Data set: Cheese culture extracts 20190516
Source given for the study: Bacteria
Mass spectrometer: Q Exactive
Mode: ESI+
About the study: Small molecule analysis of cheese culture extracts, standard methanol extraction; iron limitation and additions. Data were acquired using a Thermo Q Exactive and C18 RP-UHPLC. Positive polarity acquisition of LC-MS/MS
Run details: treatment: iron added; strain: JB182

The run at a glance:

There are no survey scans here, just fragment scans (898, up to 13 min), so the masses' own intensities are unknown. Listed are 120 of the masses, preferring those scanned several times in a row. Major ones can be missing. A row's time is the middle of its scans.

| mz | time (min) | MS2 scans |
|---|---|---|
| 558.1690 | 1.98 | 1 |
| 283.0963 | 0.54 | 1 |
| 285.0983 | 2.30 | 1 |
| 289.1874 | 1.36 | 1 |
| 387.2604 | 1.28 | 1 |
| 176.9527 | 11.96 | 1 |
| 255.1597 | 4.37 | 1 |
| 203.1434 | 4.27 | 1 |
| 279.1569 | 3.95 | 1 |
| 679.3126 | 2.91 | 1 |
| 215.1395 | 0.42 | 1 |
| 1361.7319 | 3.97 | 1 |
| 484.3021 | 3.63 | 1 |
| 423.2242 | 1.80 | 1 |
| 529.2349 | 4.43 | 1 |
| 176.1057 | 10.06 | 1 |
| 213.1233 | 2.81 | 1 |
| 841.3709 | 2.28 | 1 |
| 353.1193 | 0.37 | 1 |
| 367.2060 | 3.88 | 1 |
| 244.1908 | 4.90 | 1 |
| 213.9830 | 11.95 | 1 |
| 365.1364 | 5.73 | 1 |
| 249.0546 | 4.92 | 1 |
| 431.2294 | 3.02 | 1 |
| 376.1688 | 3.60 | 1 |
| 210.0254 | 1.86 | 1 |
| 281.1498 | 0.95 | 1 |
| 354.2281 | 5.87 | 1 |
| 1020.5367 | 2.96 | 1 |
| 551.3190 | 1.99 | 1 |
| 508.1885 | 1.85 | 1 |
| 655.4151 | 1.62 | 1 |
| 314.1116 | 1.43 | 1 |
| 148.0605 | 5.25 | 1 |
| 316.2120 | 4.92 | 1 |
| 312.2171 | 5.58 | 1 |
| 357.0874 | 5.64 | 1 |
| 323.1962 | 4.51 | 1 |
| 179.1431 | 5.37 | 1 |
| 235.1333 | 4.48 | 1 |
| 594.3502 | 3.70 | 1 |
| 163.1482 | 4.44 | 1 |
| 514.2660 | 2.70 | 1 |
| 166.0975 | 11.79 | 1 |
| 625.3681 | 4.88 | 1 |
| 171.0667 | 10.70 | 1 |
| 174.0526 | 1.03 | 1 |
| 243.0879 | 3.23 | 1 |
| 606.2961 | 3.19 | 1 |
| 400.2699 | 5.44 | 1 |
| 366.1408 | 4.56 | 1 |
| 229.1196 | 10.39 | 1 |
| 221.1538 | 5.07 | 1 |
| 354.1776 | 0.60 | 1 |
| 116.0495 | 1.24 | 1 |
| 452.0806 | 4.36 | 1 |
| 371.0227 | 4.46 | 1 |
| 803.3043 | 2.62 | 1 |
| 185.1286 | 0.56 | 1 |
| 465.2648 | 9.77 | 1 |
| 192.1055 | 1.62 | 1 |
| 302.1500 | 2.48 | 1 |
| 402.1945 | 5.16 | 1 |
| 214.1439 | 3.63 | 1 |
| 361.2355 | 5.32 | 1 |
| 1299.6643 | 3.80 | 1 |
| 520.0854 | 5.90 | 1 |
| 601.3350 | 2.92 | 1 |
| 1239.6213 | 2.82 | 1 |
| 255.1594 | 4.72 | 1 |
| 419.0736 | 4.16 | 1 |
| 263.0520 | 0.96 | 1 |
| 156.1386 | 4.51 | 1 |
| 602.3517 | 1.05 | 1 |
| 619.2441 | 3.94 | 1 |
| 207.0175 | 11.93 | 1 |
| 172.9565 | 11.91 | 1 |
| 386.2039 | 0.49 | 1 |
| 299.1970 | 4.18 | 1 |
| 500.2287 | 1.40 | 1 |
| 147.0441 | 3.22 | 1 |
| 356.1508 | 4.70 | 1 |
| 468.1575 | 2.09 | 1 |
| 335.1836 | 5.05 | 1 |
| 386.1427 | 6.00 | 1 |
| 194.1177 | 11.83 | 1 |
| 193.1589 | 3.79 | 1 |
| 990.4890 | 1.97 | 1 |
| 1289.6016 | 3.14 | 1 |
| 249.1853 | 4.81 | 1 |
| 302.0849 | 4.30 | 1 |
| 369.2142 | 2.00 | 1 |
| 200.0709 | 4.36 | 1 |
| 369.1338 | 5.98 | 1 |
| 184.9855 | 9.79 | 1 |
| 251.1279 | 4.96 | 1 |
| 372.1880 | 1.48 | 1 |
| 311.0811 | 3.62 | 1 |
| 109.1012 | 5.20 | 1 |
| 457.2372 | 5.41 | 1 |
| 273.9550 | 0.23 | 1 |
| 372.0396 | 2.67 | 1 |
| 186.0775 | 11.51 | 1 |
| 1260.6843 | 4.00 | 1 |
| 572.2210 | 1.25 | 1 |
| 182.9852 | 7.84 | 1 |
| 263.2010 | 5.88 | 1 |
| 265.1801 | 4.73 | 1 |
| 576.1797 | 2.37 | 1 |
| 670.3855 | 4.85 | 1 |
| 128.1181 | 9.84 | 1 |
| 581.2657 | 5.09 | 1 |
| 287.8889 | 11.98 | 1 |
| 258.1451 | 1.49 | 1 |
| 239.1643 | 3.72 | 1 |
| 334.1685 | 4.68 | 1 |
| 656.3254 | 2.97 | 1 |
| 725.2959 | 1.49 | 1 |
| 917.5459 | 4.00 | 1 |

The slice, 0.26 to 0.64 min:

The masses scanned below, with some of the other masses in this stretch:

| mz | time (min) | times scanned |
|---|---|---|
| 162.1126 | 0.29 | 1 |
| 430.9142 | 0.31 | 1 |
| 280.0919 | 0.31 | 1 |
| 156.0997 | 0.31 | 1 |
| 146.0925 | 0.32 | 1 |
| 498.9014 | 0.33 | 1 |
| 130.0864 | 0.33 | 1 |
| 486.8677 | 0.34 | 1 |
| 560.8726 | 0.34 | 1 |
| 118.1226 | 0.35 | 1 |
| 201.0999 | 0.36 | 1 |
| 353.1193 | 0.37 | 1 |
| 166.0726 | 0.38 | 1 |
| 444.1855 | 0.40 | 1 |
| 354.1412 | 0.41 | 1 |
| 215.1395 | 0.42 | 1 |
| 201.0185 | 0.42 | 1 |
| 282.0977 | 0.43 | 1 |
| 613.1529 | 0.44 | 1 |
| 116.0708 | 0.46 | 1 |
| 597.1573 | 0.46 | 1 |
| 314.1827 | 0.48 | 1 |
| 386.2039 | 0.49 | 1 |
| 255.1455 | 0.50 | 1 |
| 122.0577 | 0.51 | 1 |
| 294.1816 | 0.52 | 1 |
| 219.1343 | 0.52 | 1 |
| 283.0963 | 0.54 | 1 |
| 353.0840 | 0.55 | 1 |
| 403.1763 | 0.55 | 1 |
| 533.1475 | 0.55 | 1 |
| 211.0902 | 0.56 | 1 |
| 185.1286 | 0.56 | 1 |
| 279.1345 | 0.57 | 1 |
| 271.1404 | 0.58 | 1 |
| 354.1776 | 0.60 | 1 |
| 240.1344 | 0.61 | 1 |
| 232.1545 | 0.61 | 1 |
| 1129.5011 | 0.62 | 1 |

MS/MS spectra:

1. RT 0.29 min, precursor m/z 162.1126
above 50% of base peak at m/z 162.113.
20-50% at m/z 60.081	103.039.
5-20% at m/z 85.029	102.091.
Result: Composition C7H16NO3+; not identified further.
Peak assignments:
  60.081 C3H10N+
  85.029 C4H5O2+
  102.091 C5H12NO+
  103.039 C4H7O3+
  162.113 C7H16NO3+ precursor

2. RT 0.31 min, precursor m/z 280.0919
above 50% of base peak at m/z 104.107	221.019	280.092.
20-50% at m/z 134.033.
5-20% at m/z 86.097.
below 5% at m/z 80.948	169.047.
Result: C8H20NO6P, seen as [M+Na]+; assigned to Glycero-3-phosphocholine, C[N+](C)(C)CCOP(=O)([O-])OCC(O)CO. Likely class: Glycerophospholipids.
Peak assignments:
  86.097 C5H12N+
  104.107 C5H14NO+ choline
  221.019 C5H11NaO6P+ (*CCOP(=O)([O-])OCC(O)CO)
  280.092 C8H20NNaO6P+ precursor
Possible structures for C8H20NO6P [M+Na]+ (probability):
  Glycero-3-phosphocholine, C[N+](C)(C)CCOP(=O)([O-])OCC(O)CO 96%
  not listed 4%

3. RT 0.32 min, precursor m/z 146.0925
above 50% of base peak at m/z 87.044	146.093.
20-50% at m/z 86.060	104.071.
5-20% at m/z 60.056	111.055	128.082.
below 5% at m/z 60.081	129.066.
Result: C5H11N3O2, seen as [M+H]+. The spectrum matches 4-guanidinobutanoic acid, C(=O)(O)CCCN=C(N)N (MSI level 2). Class: Carboxylic acids and derivatives.
Peak assignments:
  60.081 C3H10N+
  86.060 C4H8NO+
  87.044 C4H7O2+ (*CCCC(=O)O)
  104.071 C4H10NO2+
  111.055 C5H7N2O+
  128.082 C5H10N3O+
  129.066 C5H9N2O2+
  146.093 C5H12N3O2+ precursor

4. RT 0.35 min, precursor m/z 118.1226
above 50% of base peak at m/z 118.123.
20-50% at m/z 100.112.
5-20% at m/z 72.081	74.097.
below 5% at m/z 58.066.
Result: C6H16NO+; most likely C6H15NO as [M+H]+. No structure assigned.
Peak assignments:
  72.081 C4H10N+
  74.097 C4H12N+
  100.112 C6H14N+
  118.123 C6H16NO+ precursor
Possible structures for C6H15NO [M+H]+ (probability):
  N,N-Diethylethanolamine, CCN(CC)CCO 37%
  3-(ethylamino)butan-2-ol, CCNC(C)C(C)O 7%
  not listed 56%

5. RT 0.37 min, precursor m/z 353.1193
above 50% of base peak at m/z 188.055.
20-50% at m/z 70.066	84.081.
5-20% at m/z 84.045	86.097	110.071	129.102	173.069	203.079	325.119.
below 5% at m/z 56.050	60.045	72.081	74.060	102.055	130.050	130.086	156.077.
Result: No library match. Formula: undetermined. Low-mass fragments fit 129.102 C6H13N2O+, 110.071 C5H8N3+, 86.097 C5H12N+, 84.081 C5H10N+, 84.045 C4H6NO+, 70.066 C4H8N+. Often a marker: 84.081 (lysine or pipecolate immonium), 70.066 (proline immonium); isomers are possible.

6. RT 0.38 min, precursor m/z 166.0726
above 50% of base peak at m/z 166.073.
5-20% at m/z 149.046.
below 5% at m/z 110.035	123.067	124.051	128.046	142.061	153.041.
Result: C6H8N5O+; most likely C6H7N5O as [M+H]+. No structure assigned.
Peak assignments:
  110.035 C4H4N3O+
  123.067 C5H7N4+
  124.051 C5H6N3O+
  149.046 C6H5N4O+
  166.073 C6H8N5O+ precursor
Possible structures for C6H7N5O [M+H]+ (probability):
  2-(methylamino)-1,7-dihydropurin-6-one, CNc1nc2nc[nH]c2c(=O)[nH]1 38%
  1-Methylguanine, Cn1c(N)nc2nc[nH]c2c1=O 5%
  not listed 57%

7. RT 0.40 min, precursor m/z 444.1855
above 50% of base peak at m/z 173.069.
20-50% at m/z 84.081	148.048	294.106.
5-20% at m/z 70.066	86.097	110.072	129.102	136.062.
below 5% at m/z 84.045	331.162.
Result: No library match. Formula: undetermined. Low-mass fragments fit 136.062 C5H6N5+, 129.102 C6H13N2O+, 110.072 C5H8N3+, 86.097 C5H12N+, 84.081 C5H10N+, 70.066 C4H8N+. Often a marker: 136.062 (protonated adenine), 84.081 (lysine or pipecolate immonium); isomers are possible.

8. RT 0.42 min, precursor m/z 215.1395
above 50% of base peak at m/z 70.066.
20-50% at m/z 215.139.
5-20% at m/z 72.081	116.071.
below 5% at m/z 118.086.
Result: [M+H]+, C10H18N2O3, CC(C)C(NC(=O)C1CCCN1)C(=O)O, H-Pro-Val-OH [level 2].
Peak assignments:
  70.066 C4H8N+ pyrrolinium (proline/pyrrolidine immonium)
  72.081 C4H10N+ valine immonium
  116.071 C5H10NO2+ (*NC(C(=O)O)C(C)C)
  118.086 C5H12NO2+ (*NC(C(=O)O)C(C)C)
  215.139 C10H19N2O3+ precursor

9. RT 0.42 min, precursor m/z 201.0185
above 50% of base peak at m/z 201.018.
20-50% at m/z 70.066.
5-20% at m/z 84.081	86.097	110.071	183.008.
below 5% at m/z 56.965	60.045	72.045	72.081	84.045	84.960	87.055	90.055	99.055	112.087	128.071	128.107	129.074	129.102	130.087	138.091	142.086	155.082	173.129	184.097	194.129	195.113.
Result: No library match. Formula: undetermined. Losses from the precursor: H2O to 183.008. Low-mass fragments fit 84.045 C4H6NO+, 60.045 C2H6NO+.

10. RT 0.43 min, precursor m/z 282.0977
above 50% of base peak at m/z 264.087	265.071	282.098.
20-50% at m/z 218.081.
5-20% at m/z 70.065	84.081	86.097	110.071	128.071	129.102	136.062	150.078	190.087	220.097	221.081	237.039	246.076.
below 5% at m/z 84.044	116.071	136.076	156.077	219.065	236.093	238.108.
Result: Composition C13H16NO6+; not identified further.
Peak assignments:
  70.065 C4H8N+
  84.044 C4H6NO+
  84.081 C5H10N+
  86.097 C5H12N+
  128.071 C6H10NO2+
  190.087 C11H12NO2+
  218.081 C12H12NO3+
  219.065 C12H11O4+
  220.097 C12H14NO3+
  221.081 C12H13O4+
  236.093 C12H14NO4+
  237.039 C11H9O6+
  238.108 C12H16NO4+
  246.076 C13H12NO4+
  264.087 C13H14NO5+
  265.071 C13H13O6+
  282.098 C13H16NO6+ precursor

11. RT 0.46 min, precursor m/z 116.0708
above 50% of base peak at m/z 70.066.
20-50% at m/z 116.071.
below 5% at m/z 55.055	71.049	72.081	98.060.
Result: Composition C5H10NO2+; not identified further.
Peak assignments:
  70.066 C4H8N+
  72.081 C4H10N+
  98.060 C5H8NO+
  116.071 C5H10NO2+ precursor

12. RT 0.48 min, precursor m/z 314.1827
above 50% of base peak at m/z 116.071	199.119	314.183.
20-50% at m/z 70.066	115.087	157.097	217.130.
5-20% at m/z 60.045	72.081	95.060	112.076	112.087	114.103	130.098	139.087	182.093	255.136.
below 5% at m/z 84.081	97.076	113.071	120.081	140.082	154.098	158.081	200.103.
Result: C13H24N5O4+; most likely C13H23N5O4 as [M+H]+. No structure assigned. Likely class: Polypeptides.
Peak assignments:
  60.045 C2H6NO+
  70.066 C4H8N+
  72.081 C4H10N+
  95.060 C5H7N2+
  97.076 C5H9N2+
  112.076 C6H10NO+
  112.087 C5H10N3+
  114.103 C5H12N3+
  115.087 C5H11N2O+
  116.071 C5H10NO2+
  130.098 C5H12N3O+
  139.087 C7H11N2O+
  140.082 C6H10N3O+
  154.098 C7H12N3O+
  157.097 C7H13N2O2+
  182.093 C8H12N3O2+
  199.119 C8H15N4O2+
  217.130 C8H17N4O3+
  314.183 C13H24N5O4+ precursor
Possible structures for C13H23N5O4 [M+H]+ (probability):
  CC(=O)NC(CCCNC(=N)N)C(=O)N1CCCC1C(=O)O (in silico) 21%
  not listed 79%

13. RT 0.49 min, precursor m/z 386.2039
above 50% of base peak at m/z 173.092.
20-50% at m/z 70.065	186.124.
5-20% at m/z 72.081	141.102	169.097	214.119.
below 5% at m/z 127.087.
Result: C16H28N5O6+; most likely C16H27N5O6 as [M+H]+. No structure assigned.
Peak assignments:
  70.065 C4H8N+
  72.081 C4H10N+
  127.087 C6H11N2O+
  141.102 C7H13N2O+
  169.097 C8H13N2O2+
  173.092 C7H13N2O3+
  186.124 C8H16N3O2+
  214.119 C9H16N3O3+
Possible structures for C16H27N5O6 [M+H]+ (probability):
  CC(C)C(NC(=O)C(N)CC(N)=O)C(=O)N1CCCC1C(=O)NCC(=O)O (in silico) 22%
  not listed 78%

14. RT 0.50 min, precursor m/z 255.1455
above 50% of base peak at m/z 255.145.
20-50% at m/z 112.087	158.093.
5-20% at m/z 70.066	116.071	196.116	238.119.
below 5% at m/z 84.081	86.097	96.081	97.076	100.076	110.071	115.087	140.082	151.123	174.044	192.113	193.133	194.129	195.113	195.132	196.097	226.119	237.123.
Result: C11H19N4O3+; most likely C11H18N4O3 as [M+H]+. No structure assigned.
Peak assignments:
  70.066 C4H8N+
  84.081 C5H10N+
  97.076 C5H9N2+
  100.076 C5H10NO+
  110.071 C5H8N3+
  112.087 C5H10N3+
  115.087 C5H11N2O+
  116.071 C5H10NO2+
  140.082 C6H10N3O+
  151.123 C9H15N2+
  158.093 C6H12N3O2+
  192.113 C10H14N3O+
  195.113 C10H15N2O2+
  196.097 C10H14NO3+
  226.119 C10H16N3O3+
  238.119 C11H16N3O3+
  255.145 C11H19N4O3+ precursor

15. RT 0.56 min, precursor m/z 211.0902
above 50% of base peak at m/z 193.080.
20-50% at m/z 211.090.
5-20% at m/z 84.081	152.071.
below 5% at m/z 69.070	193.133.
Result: Ion formula probably C10H15N2OS+.
Peak assignments:
  69.070 C5H9+
  84.081 C5H10N+
  193.080 C10H13N2S+
  211.090 C10H15N2OS+ precursor

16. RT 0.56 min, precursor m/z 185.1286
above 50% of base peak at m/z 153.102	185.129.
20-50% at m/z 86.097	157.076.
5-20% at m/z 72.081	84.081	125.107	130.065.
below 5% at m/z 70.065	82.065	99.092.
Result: Composition C9H17N2O2+; not identified further.
Peak assignments:
  70.065 C4H8N+
  72.081 C4H10N+
  82.065 C5H8N+
  84.081 C5H10N+
  86.097 C5H12N+
  125.107 C7H13N2+
  153.102 C8H13N2O+
  185.129 C9H17N2O2+ precursor

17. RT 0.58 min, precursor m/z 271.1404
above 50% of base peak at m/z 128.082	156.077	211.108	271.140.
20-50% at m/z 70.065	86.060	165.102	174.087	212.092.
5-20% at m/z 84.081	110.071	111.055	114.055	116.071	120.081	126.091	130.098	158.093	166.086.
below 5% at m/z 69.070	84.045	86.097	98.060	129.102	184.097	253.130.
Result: C11H19N4O4+; most likely C11H18N4O4 as [M+H]+. No structure assigned. Likely class: Carboxylic acids and derivatives.
Peak assignments:
  70.065 C4H8N+
  84.081 C5H10N+
  86.060 C4H8NO+
  110.071 C5H8N3+
  111.055 C5H7N2O+
  114.055 C5H8NO2+
  116.071 C5H10NO2+
  120.081 C8H10N+
  126.091 C7H12NO+
  128.082 C5H10N3O+
  129.102 C6H13N2O+
  130.098 C5H12N3O+
  156.077 C6H10N3O2+
  158.093 C6H12N3O2+
  165.102 C9H13N2O+
  166.086 C9H12NO2+
  174.087 C6H12N3O3+
  211.108 C10H15N2O3+
  212.092 C10H14NO4+
  253.130 C11H17N4O3+
  271.140 C11H19N4O4+ precursor
Possible structures for C11H18N4O4 [M+H]+ (probability):
  N=C(N)NCCCC(=O)C(=O)N1CCCC1C(=O)O (in silico) 19%
  not listed 81%

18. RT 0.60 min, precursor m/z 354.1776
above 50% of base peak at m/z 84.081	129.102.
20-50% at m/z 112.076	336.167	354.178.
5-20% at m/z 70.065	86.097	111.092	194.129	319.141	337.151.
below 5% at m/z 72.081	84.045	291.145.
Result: Composition C15H24N5O5+; not identified further.
Peak assignments:
  70.065 C4H8N+
  84.081 C5H10N+
  86.097 C5H12N+
  111.092 C6H11N2+
  112.076 C6H10NO+
  129.102 C6H13N2O+
  194.129 C10H16N3O+
  291.145 C14H19N4O3+
  319.141 C15H19N4O4+
  336.167 C15H22N5O4+
  337.151 C15H21N4O5+
  354.178 C15H24N5O5+ precursor

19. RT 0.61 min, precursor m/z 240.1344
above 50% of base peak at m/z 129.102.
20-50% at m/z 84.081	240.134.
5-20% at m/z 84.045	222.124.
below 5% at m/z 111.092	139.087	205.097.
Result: Composition C11H18N3O3+; not identified further.
Peak assignments:
  84.045 C4H6NO+
  84.081 C5H10N+
  129.102 C6H13N2O+
  222.124 C11H16N3O2+
  240.134 C11H18N3O3+ precursor

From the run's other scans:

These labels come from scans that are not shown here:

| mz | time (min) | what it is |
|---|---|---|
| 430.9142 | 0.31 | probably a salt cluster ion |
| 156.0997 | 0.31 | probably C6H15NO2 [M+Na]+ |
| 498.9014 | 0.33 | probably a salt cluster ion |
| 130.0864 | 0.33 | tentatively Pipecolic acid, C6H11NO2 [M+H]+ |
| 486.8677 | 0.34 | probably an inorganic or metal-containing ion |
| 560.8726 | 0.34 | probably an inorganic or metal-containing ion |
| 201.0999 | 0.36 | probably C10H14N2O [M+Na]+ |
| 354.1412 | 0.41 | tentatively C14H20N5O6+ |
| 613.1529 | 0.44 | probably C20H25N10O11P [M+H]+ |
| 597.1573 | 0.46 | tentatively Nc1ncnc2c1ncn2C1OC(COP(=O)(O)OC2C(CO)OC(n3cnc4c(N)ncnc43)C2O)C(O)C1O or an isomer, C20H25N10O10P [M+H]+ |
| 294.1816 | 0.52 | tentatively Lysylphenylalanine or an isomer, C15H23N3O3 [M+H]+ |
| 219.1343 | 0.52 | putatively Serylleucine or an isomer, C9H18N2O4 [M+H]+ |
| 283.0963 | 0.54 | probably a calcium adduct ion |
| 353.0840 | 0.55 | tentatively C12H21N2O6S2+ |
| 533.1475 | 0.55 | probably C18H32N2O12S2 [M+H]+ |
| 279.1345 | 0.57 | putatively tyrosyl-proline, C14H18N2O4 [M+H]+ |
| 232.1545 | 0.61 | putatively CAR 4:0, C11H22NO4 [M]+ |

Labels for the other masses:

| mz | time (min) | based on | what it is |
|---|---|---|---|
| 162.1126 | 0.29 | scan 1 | C7H16NO3+ |
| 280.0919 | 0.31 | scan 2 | Glycero-3-phosphocholine, C8H20NO6P [M+Na]+ |
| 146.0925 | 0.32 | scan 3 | putatively 4-guanidinobutanoic acid, C5H11N3O2 [M+H]+ |
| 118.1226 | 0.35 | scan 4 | probably C6H15NO [M+H]+ |
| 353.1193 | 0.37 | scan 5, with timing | probably [2M+Na]+ of the molecule that gives 166.0726 (C6H7N5O) |
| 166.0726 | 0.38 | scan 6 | probably C6H7N5O [M+H]+ |
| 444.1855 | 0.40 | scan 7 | unknown |
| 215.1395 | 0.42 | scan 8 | putatively H-Pro-Val-OH, C10H18N2O3 [M+H]+ |
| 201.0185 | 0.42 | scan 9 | unknown |
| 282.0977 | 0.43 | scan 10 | C13H16NO6+ |
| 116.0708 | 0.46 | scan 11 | C5H10NO2+ |
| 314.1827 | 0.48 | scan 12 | probably C13H23N5O4 [M+H]+ |
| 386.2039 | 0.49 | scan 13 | probably C16H27N5O6 [M+H]+ |
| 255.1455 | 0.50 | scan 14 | probably C11H18N4O3 [M+H]+ |
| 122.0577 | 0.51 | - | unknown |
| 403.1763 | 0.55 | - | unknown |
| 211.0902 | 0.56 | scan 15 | tentatively C10H15N2OS+ |
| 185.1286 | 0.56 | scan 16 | C9H17N2O2+ |
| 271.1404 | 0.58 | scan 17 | probably C11H18N4O4 [M+H]+ |
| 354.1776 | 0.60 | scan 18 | C15H24N5O5+ |
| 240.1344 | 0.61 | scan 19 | C11H18N3O3+ |
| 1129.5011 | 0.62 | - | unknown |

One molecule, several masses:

- At 0.38 min, 2 masses probably come from one molecule, C6H7N5O: 166.0726 [M+H]+ and 353.1193 [2M+Na]+.